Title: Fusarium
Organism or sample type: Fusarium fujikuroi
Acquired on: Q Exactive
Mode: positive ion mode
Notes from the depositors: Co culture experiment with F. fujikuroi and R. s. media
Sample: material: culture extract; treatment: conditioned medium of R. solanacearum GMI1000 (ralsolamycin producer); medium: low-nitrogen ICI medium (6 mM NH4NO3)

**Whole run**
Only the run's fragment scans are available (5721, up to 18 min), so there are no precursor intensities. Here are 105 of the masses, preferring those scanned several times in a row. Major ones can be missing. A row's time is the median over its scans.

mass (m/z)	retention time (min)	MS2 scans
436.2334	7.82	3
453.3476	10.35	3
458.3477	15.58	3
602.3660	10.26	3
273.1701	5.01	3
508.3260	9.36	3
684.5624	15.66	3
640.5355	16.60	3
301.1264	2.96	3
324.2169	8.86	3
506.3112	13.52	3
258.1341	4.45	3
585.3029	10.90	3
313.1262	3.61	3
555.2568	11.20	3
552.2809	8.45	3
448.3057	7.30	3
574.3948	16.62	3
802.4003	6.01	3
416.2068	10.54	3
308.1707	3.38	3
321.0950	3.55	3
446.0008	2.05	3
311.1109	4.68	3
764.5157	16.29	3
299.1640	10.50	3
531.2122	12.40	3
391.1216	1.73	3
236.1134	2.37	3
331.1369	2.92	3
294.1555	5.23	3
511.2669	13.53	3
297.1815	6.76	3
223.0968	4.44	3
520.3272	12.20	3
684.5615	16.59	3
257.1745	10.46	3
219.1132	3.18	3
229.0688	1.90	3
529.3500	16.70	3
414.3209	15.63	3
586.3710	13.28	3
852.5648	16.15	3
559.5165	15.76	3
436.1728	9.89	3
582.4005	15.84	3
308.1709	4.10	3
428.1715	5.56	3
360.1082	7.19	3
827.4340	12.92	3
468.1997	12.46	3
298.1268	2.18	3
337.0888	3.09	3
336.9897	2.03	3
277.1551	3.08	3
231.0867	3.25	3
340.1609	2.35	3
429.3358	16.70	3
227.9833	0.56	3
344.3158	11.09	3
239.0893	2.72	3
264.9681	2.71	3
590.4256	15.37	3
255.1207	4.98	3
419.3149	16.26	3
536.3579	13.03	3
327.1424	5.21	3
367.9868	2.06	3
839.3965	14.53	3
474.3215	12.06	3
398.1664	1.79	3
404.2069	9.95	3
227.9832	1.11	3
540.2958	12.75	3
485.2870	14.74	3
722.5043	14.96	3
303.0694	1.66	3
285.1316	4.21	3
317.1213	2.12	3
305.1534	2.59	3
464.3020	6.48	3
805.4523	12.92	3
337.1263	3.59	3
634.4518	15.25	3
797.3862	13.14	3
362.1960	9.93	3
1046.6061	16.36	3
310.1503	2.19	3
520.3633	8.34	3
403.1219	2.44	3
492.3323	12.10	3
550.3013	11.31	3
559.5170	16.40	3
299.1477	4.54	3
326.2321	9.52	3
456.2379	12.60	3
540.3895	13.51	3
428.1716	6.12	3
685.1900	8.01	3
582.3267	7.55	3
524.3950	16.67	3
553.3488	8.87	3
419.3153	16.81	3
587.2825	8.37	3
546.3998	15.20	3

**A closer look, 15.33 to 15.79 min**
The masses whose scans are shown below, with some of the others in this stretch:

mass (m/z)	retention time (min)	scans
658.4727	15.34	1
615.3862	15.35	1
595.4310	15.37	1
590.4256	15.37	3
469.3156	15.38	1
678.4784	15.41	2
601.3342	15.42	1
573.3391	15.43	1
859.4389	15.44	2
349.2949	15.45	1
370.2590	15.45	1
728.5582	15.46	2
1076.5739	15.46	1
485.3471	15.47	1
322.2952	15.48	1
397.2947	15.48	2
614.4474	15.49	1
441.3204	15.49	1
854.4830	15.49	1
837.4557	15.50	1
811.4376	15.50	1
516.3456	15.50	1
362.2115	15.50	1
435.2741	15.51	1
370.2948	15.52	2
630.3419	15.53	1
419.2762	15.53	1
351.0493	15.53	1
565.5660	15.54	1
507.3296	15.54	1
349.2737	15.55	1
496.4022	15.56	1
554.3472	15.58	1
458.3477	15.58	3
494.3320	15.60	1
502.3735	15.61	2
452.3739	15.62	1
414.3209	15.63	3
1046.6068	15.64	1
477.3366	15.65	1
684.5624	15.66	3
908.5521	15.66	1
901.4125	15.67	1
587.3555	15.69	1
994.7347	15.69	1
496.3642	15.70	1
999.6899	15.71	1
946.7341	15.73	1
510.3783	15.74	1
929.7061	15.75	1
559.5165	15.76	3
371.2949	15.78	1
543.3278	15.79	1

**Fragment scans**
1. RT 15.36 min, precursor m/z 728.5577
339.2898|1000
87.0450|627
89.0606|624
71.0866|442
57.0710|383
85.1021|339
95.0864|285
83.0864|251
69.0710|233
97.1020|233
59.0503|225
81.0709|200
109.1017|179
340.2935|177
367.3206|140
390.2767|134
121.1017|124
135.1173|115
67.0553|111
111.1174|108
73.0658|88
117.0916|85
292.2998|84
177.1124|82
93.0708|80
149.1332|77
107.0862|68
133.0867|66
Likely the lipid PE O-36:3 (C41H78NO7P, [M+H]+).
Annotated peaks: m/z 390.2767 C20H41NO4P+ | m/z 367.3206 C23H43O3+ | m/z 339.2898 C21H39O3+ | m/z 292.2998 C20H38N+ | m/z 149.1332 C11H17+ | m/z 135.1173 C10H15+ | m/z 121.1017 C9H13+ | m/z 117.0916 C6H13O2+ | m/z 111.1174 C8H15+ | m/z 109.1017 C8H13+ | m/z 107.0862 C8H11+ | m/z 97.1020 C7H13+ | m/z 95.0864 C7H11+ | m/z 93.0708 C7H9+ | m/z 87.0450 C4H7O2+ | m/z 85.1021 C6H13+ | m/z 83.0864 C6H11+ | m/z 81.0709 C6H9+ | m/z 73.0658 C4H9O+ | m/z 71.0866 C5H11+ | m/z 69.0710 C5H9+ | m/z 67.0553 C5H7+ | m/z 59.0503 C3H7O+

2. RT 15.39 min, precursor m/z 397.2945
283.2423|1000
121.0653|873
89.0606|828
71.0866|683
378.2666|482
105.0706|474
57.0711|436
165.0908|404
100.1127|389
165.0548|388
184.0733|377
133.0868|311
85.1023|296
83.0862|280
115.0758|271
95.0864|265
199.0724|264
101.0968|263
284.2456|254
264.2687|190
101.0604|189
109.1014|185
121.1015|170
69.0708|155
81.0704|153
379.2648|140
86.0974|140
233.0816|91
Low-mass fragments fit 133.0868 C6H13O3+, 121.1015 C9H13+, 121.0653 C8H9O+, 115.0758 C6H11O2+, 109.1014 C8H13+, 105.0706 C8H9+, 101.0968 C6H13O+, 101.0604 C5H9O2+, 100.1127 C6H14N+, 95.0864 C7H11+, 89.0606 C4H9O2+, 86.0974 C5H12N+, 83.0862 C6H11+, 81.0704 C6H9+, 69.0708 C5H9+.

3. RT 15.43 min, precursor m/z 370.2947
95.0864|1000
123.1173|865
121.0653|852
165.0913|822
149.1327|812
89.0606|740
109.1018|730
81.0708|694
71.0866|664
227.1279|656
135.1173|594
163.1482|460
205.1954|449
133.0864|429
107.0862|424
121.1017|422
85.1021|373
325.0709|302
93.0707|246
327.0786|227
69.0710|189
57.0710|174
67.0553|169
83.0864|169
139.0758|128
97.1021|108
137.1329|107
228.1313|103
Ion C21H40NO4+, likely [M+NH4]+ of C21H36O4; structure open.
Annotated peaks: m/z 227.1279 C12H19O4+ | m/z 205.1954 C15H25+ | m/z 165.0913 C10H13O2+ | m/z 163.1482 C12H19+ | m/z 149.1327 C11H17+ | m/z 139.0758 C8H11O2+ | m/z 137.1329 C10H17+ | m/z 135.1173 C10H15+ | m/z 123.1173 C9H15+ | m/z 121.1017 C9H13+ | m/z 121.0653 C8H9O+ | m/z 109.1018 C8H13+ | m/z 107.0862 C8H11+ | m/z 97.1021 C7H13+ | m/z 95.0864 C7H11+ | m/z 93.0707 C7H9+ | m/z 85.1021 C6H13+ | m/z 83.0864 C6H11+ | m/z 81.0708 C6H9+ | m/z 71.0866 C5H11+ | m/z 69.0710 C5H9+ | m/z 67.0553 C5H7+

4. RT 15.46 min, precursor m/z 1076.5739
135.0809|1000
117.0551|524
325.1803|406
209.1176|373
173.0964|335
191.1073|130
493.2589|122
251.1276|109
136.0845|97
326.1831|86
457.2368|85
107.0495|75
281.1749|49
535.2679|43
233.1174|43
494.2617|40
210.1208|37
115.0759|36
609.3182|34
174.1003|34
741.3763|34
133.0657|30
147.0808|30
Low-mass fragments fit 135.0809 C9H11O+, 117.0551 C5H9O3+, 107.0495 C7H7O+.

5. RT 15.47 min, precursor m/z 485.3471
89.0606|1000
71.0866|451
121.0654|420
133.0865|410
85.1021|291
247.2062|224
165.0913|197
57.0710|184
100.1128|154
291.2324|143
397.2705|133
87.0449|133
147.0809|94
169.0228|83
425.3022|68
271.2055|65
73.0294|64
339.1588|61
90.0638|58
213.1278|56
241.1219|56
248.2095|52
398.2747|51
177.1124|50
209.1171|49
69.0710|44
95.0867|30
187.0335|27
[M+H]+ of C27H48O7; a weak lead is CCCCCCCCCc1ccc(OCCOCCOCCOCCOCCOCCO)cc1 or something close to it.
Annotated peaks: m/z 291.2324 C19H31O2+ | m/z 247.2062 C17H27O+ | m/z 241.1219 C16H17O2+ | m/z 213.1278 C15H17O+ | m/z 209.1171 C12H17O3+ | m/z 165.0913 C10H13O2+ | m/z 147.0809 C10H11O+ | m/z 121.0654 C8H9O+ | m/z 87.0449 C4H7O2+ | m/z 85.1021 C6H13+ | m/z 73.0294 C3H5O2+ | m/z 71.0866 C5H11+ | m/z 69.0710 C5H9+ | m/z 57.0710 C4H9+
Structure candidates for C27H48O7 [M+H]+, most likely first: CCCCCCCCCc1ccc(OCCOCCOCCOCCOCCOCCO)cc1 0.37 | CCCCCCCCCc1ccccc1OCCOCCOCCOCCOCCOCCO 0.05 | CCCCCCC(C)(C)c1ccc(OCCOCCOCCOCCOCCOCCO)cc1 0.04 | something else 0.54

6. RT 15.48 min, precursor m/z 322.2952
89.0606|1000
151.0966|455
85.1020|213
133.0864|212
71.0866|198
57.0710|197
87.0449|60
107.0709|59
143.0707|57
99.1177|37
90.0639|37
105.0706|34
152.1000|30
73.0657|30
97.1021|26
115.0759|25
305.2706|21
Likely 2-[2-(2-undecoxyethoxy)ethoxy]ethanol, CCCCCCCCCCCOCCOCCOCCO or a close isomer (C17H36O4, [M+NH4]+). Likely class: Organooxygen compounds.
Annotated peaks: m/z 151.0966 C6H15O4+ | m/z 107.0709 C4H11O3+ | m/z 87.0449 C4H7O2+ | m/z 85.1020 C6H13+ | m/z 71.0866 C5H11+ | m/z 57.0710 C4H9+

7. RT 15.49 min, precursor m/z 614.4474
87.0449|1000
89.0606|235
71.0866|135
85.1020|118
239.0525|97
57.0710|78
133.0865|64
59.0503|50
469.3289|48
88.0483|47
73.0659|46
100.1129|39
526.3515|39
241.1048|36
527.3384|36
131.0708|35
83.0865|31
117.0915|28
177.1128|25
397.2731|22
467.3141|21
[M+NH4]+ of C30H60O11; a weak lead is CCCCCCCCCCOCCOCCOCCOCCOCCOCCOCCOCCOCCOC(C)=O or something close to it.
Annotated peaks: m/z 133.0865 C6H13O3+ | m/z 89.0606 C4H9O2+ | m/z 87.0449 C4H7O2+ | m/z 85.1020 C6H13+ | m/z 73.0659 C4H9O+ | m/z 71.0866 C5H11+

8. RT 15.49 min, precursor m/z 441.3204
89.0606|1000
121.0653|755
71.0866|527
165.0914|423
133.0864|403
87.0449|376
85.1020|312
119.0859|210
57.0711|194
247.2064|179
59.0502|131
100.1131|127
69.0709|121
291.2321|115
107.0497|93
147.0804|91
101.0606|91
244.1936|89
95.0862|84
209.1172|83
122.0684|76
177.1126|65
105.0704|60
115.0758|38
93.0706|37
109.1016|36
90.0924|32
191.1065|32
[M+H]+ of C25H44O6; a weak lead is CCCCCCCCCc1ccc(OCCOCCOCCOCCOCCO)cc1 or something close to it. Likely class: Phenol ethers.
Annotated peaks: m/z 291.2321 C19H31O2+ | m/z 247.2064 C17H27O+ | m/z 209.1172 C12H17O3+ | m/z 165.0914 C10H13O2+ | m/z 147.0804 C10H11O+ | m/z 121.0653 C8H9O+ | m/z 119.0859 C9H11+ | m/z 107.0497 C7H7O+ | m/z 105.0704 C8H9+ | m/z 101.0606 C5H9O2+ | m/z 95.0862 C7H11+ | m/z 87.0449 C4H7O2+ | m/z 85.1020 C6H13+ | m/z 71.0866 C5H11+ | m/z 69.0709 C5H9+ | m/z 59.0502 C3H7O+
Structure candidates for C25H44O6 [M+H]+, most likely first: CCCCCCCCCc1ccc(OCCOCCOCCOCCOCCO)cc1 0.41 | something else 0.59

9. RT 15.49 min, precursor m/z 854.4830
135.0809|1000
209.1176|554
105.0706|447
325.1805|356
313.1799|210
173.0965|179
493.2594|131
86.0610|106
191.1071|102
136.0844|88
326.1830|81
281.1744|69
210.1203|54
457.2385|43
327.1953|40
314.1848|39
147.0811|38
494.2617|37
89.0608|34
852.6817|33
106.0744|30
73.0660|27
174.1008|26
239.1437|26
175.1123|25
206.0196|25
Low-mass fragments fit 135.0809 C9H11O+, 105.0706 C8H9+, 86.0610 C4H8NO+.

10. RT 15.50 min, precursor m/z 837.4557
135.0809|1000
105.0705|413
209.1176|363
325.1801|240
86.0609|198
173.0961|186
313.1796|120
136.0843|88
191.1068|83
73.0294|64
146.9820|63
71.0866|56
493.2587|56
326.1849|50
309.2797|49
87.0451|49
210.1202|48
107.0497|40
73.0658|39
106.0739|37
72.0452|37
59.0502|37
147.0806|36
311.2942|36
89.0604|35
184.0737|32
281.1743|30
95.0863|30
Low-mass fragments fit 135.0809 C9H11O+, 105.0705 C8H9+, 86.0609 C4H8NO+, 73.0294 C3H5O2+.

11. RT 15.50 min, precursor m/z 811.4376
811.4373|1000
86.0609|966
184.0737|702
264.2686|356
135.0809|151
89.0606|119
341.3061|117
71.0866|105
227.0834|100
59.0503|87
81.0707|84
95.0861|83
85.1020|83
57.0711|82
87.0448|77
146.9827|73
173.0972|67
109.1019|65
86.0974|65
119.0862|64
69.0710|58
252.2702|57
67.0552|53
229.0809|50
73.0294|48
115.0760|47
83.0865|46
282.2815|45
Low-mass fragments fit 135.0809 C9H11O+, 119.0862 C9H11+, 109.1019 C8H13+, 95.0861 C7H11+, 89.0606 C4H9O2+, 87.0448 C4H7O2+, 86.0974 C5H12N+, 86.0609 C4H8NO+, 85.1020 C6H13+, 81.0707 C6H9+, 73.0294 C3H5O2+, 67.0552 C5H7+.

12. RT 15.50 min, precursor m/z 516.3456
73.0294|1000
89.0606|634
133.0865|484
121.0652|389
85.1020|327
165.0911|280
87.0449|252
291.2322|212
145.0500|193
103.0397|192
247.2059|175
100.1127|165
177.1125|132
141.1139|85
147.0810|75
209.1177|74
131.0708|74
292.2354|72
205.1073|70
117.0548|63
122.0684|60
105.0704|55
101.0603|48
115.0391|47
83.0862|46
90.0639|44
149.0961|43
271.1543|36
Candidate ion formulas, none certain: C27H51NO6P+, score 0.63. The first would be C27H50NO6P as [M+H]+. Under C27H51NO6P+: fragments: 291.2322 C19H31O2+, 247.2059 C17H27O+, 209.1177 C12H17O3+, 165.0911 C10H13O2+, 149.0961 C10H13O+, 147.0810 C10H11O+, 131.0708 C6H11O3+, 121.0652 C8H9O+, 117.0548 C5H9O3+, 115.0391 C5H7O3+, 105.0704 C8H9+, 103.0397 C4H7O3+, 101.0603 C5H9O2+, 100.1127 C6H14N+, 87.0449 C4H7O2+, 85.1020 C6H13+, 83.0862 C6H11+, 73.0294 C3H5O2+.

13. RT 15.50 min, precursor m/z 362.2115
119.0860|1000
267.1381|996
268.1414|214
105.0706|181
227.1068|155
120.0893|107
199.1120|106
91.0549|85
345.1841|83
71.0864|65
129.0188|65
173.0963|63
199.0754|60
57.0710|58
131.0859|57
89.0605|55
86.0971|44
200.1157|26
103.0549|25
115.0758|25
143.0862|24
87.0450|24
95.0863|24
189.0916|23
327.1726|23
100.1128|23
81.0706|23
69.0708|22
Ion C24H28NO2+, likely [M+NH4]+ of C24H24O2; structure open.
Annotated peaks: m/z 345.1841 C24H25O2+ (loss of NH3) | m/z 267.1381 C18H19O2+ (loss of C6H9N) | m/z 227.1068 C15H15O2+ | m/z 199.1120 C14H15O+ | m/z 199.0754 C13H11O2+ | m/z 173.0963 C12H13O+ | m/z 131.0859 C10H11+ | m/z 119.0860 C9H11+ | m/z 105.0706 C8H9+ | m/z 91.0549 C7H7+ | m/z 71.0864 C5H11+ | m/z 57.0710 C4H9+

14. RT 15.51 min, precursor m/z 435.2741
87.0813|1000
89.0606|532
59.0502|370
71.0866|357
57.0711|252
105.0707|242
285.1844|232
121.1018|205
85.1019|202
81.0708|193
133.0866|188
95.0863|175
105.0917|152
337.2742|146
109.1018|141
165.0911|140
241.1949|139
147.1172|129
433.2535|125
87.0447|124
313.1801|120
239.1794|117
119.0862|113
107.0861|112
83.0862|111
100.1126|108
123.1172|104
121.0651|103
Ion C25H39O6+, likely [M+H]+ of C25H38O6; structure open.
Annotated peaks: m/z 337.2742 C21H37O3+ (loss of C4H2O3) | m/z 285.1844 C19H25O2+ | m/z 241.1949 C18H25+ | m/z 239.1794 C18H23+ | m/z 165.0911 C10H13O2+ | m/z 147.1172 C11H15+ | m/z 123.1172 C9H15+ | m/z 121.1018 C9H13+ | m/z 121.0651 C8H9O+ | m/z 119.0862 C9H11+ | m/z 109.1018 C8H13+ | m/z 107.0861 C8H11+ | m/z 105.0917 C5H13O2+ | m/z 105.0707 C8H9+ | m/z 95.0863 C7H11+ | m/z 87.0813 C5H11O+ | m/z 87.0447 C4H7O2+ | m/z 85.1019 C6H13+ | m/z 83.0862 C6H11+ | m/z 81.0708 C6H9+ | m/z 71.0866 C5H11+ | m/z 59.0502 C3H7O+

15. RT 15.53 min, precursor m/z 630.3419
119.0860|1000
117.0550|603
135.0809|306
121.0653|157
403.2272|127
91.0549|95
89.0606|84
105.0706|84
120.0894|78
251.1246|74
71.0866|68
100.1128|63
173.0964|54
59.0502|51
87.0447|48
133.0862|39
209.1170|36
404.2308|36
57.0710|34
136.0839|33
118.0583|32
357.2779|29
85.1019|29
Low-mass fragments fit 135.0809 C9H11O+, 121.0653 C8H9O+, 119.0860 C9H11+, 117.0550 C5H9O3+, 105.0706 C8H9+, 100.1128 C6H14N+, 91.0549 C7H7+, 89.0606 C4H9O2+.

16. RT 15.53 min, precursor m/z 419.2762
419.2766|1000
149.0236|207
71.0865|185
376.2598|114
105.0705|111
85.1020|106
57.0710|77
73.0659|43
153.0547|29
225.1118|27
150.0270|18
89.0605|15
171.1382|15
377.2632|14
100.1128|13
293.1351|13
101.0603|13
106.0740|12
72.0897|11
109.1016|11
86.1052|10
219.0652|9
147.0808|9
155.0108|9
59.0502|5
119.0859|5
Ion C23H40NaO5+, likely [M+Na]+ of C23H40O5; structure open. This ion alone may not settle the call.
Annotated peaks: m/z 419.2766 C23H40NaO5+ (precursor) | m/z 225.1118 C12H17O4+ | m/z 171.1382 C10H19O2+ | m/z 153.0547 C8H9O3+ | m/z 149.0236 C8H5O3+ | m/z 147.0808 C10H11O+ | m/z 109.1016 C8H13+ | m/z 105.0705 C8H9+ | m/z 101.0603 C5H9O2+ | m/z 85.1020 C6H13+ | m/z 73.0659 C4H9O+ | m/z 71.0865 C5H11+ | m/z 57.0710 C4H9+

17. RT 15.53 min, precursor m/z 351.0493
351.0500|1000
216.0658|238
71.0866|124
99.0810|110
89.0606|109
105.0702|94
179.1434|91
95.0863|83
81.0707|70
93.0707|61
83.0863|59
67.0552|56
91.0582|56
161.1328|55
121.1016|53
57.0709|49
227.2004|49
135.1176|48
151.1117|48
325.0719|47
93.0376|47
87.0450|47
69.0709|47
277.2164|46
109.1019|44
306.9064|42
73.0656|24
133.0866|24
Tentative composition C19H11O7+. May be an in-source fragment.

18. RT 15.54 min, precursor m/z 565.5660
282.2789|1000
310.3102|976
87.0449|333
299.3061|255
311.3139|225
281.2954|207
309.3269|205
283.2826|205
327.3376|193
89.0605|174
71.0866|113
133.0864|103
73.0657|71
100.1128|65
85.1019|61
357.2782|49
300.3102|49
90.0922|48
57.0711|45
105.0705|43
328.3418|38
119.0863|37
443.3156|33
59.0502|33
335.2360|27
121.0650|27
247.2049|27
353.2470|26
Likely N-[2-(hexadecanoylamino)ethyl]octadecanamide, CCCCCCCCCCCCCCCCCC(=O)NCCNC(=O)CCCCCCCCCCCCCCC or a close isomer (C36H72N2O2, [M+H]+).
Annotated peaks: m/z 327.3376 C20H43N2O+ | m/z 310.3102 C20H40NO+ | m/z 309.3269 C20H41N2+ | m/z 299.3061 C18H39N2O+ | m/z 282.2789 C18H36NO+ | m/z 281.2954 C18H37N2+ | m/z 105.0705 C8H9+ | m/z 100.1128 C6H14N+ | m/z 90.0922 C4H12NO+ | m/z 87.0449 C4H7O2+ | m/z 85.1019 C6H13+ | m/z 73.0657 C4H9O+ | m/z 71.0866 C5H11+

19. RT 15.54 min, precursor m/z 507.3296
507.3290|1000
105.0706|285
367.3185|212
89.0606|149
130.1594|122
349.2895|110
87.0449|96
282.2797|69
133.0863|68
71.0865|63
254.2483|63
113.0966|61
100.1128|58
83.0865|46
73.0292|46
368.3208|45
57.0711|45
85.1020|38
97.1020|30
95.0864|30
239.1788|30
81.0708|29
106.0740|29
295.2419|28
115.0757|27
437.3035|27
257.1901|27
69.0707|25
Appears at about the same time as scan 5, and together they fit one molecule, C27H48O7, as [M+H]+ there and [M+Na]+ here. [M+Na]+ of C27H48O7; a weak lead is CCCCCCCCCc1ccc(OCCOCCOCCOCCOCCOCCO)cc1 or something close to it. Likely class: Benzene and substituted derivatives. This ion alone may not settle the call.
Annotated peaks: m/z 507.3290 C27H48NaO7+ (precursor) | m/z 367.3185 C21H44NaO3+ | m/z 349.2895 C26H37+ | m/z 257.1901 C18H25O+ | m/z 115.0757 C6H11O2+ | m/z 113.0966 C7H13O+ | m/z 105.0706 C8H9+ | m/z 97.1020 C7H13+ | m/z 95.0864 C7H11+ | m/z 87.0449 C4H7O2+ | m/z 85.1020 C6H13+ | m/z 83.0865 C6H11+ | m/z 81.0708 C6H9+ | m/z 73.0292 C3H5O2+ | m/z 71.0865 C5H11+ | m/z 69.0707 C5H9+

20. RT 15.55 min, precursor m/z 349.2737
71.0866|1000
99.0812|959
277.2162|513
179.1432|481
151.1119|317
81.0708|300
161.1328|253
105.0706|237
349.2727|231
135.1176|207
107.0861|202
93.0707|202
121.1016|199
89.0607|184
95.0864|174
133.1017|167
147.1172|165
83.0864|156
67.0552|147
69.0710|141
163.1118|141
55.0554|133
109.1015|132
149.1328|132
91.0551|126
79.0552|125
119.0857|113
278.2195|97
Ion formula C22H37O3+; adduct and structure open.
Annotated peaks: m/z 349.2727 C22H37O3+ (precursor) | m/z 277.2162 C18H29O2+ (loss of C4H8O) | m/z 179.1432 C12H19O+ | m/z 163.1118 C11H15O+ | m/z 161.1328 C12H17+ | m/z 151.1119 C10H15O+ | m/z 149.1328 C11H17+ | m/z 147.1172 C11H15+ | m/z 135.1176 C10H15+ | m/z 133.1017 C10H13+ | m/z 121.1016 C9H13+ | m/z 119.0857 C9H11+ | m/z 109.1015 C8H13+ | m/z 107.0861 C8H11+ | m/z 105.0706 C8H9+ | m/z 99.0812 C6H11O+ | m/z 95.0864 C7H11+ | m/z 93.0707 C7H9+ | m/z 91.0551 C7H7+ | m/z 83.0864 C6H11+ | m/z 81.0708 C6H9+ | m/z 79.0552 C6H7+ | m/z 71.0866 C5H11+ | m/z 69.0710 C5H9+ | m/z 67.0552 C5H7+ | m/z 55.0554 C4H7+

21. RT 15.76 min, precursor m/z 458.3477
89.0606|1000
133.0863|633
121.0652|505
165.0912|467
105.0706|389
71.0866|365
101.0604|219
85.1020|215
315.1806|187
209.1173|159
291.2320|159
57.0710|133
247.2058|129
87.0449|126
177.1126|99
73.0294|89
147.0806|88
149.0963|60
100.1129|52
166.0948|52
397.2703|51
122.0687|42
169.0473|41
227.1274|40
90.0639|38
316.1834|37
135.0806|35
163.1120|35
Ion formula C25H48NO6+; adduct and structure open. Likely class: Benzene and substituted derivatives.
Annotated peaks: m/z 315.1806 C16H27O6+ | m/z 247.2058 C17H27O+ | m/z 209.1173 C12H17O3+ | m/z 165.0912 C10H13O2+ | m/z 149.0963 C10H13O+ | m/z 147.0806 C10H11O+ | m/z 121.0652 C8H9O+ | m/z 105.0706 C8H9+ | m/z 101.0604 C5H9O2+ | m/z 87.0449 C4H7O2+ | m/z 85.1020 C6H13+ | m/z 73.0294 C3H5O2+ | m/z 71.0866 C5H11+ | m/z 57.0710 C4H9+

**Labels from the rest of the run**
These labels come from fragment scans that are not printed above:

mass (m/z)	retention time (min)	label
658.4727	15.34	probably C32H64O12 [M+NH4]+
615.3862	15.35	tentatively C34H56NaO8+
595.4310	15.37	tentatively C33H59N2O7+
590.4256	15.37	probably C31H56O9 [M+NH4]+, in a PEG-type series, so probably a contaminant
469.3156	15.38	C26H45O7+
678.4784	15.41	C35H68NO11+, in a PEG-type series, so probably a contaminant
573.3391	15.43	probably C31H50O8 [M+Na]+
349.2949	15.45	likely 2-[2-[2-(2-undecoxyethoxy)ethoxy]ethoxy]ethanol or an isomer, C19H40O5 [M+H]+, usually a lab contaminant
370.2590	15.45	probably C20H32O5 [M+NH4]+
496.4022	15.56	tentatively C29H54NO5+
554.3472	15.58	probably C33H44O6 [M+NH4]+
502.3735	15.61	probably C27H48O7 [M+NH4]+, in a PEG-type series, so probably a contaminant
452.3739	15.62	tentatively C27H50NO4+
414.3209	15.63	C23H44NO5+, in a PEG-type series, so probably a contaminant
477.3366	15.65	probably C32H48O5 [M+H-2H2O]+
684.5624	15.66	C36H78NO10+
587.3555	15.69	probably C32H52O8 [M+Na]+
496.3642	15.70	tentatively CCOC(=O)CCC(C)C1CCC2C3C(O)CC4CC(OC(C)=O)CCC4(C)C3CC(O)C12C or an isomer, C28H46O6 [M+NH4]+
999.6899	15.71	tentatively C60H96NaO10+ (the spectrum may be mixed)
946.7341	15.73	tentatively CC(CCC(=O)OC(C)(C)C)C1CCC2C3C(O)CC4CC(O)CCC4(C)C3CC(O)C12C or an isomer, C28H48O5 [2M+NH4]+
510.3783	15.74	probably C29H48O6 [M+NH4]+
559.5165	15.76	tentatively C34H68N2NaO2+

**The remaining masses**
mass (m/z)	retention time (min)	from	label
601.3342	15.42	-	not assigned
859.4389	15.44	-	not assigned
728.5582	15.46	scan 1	likely PE O-36:3, C41H78NO7P [M+H]+
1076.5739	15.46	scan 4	not assigned
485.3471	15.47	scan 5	tentatively CCCCCCCCCc1ccc(OCCOCCOCCOCCOCCOCCO)cc1 or an isomer, C27H48O7 [M+H]+, usually a lab contaminant
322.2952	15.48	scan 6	likely 2-[2-(2-undecoxyethoxy)ethoxy]ethanol or an isomer, C17H36O4 [M+NH4]+, usually a lab contaminant
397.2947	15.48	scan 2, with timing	probably [M+H]+ of the molecule that gives 419.2762 (C23H40O5)
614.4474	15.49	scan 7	tentatively CCCCCCCCCCOCCOCCOCCOCCOCCOCCOCCOCCOCCOC(C)=O or an isomer, C30H60O11 [M+NH4]+, usually a lab contaminant
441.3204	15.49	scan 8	tentatively CCCCCCCCCc1ccc(OCCOCCOCCOCCOCCO)cc1 or an isomer, C25H44O6 [M+H]+, usually a lab contaminant
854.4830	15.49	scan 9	not assigned
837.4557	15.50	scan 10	not assigned
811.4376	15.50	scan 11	not assigned
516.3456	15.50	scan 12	not assigned
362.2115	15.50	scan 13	probably C24H24O2 [M+NH4]+
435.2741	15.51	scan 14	probably C25H38O6 [M+H]+
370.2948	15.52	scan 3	probably C21H36O4 [M+NH4]+, in a PEG-type series, so probably a contaminant
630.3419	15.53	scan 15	not assigned
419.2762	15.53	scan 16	probably C23H40O5 [M+Na]+
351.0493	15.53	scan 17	tentatively C19H11O7+
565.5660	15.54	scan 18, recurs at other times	likely N-[2-(hexadecanoylamino)ethyl]octadecanamide or an isomer, C36H72N2O2 [M+H]+, usually a lab contaminant (perhaps background, or a peak's tail)
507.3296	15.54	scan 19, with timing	probably [M+Na]+ of the molecule that gives 485.3471 (tentatively CCCCCCCCCc1ccc(OCCOCCOCCOCCOCCOCCO)cc1 or an isomer), usually a lab contaminant
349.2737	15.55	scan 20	C22H37O3+
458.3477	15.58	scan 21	C25H48NO6+, in a PEG-type series, so probably a contaminant
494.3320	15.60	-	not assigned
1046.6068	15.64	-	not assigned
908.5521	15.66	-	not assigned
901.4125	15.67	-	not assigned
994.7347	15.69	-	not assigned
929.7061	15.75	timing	probably [2M+H]+ of the molecule that gives 946.7341 (C28H48O5)
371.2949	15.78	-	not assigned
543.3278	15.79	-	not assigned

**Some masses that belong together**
- At 15.47 min, 2 masses probably come from one molecule, tentatively CCCCCCCCCc1ccc(OCCOCCOCCOCCOCCOCCO)cc1 or an isomer (C27H48O7), usually a lab contaminant: 485.3471 [M+H]+ and 507.3296 [M+Na]+.
- At 15.53 min, 2 masses probably come from one molecule, C23H40O5: 419.2762 [M+Na]+ and 397.2947 [M+H]+.
- At 15.73 min, 2 masses probably come from one molecule, tentatively CC(CCC(=O)OC(C)(C)C)C1CCC2C3C(O)CC4CC(O)CCC4(C)C3CC(O)C12C or an isomer (C28H48O5): 946.7341 [2M+NH4]+ and 929.7061 [2M+H]+.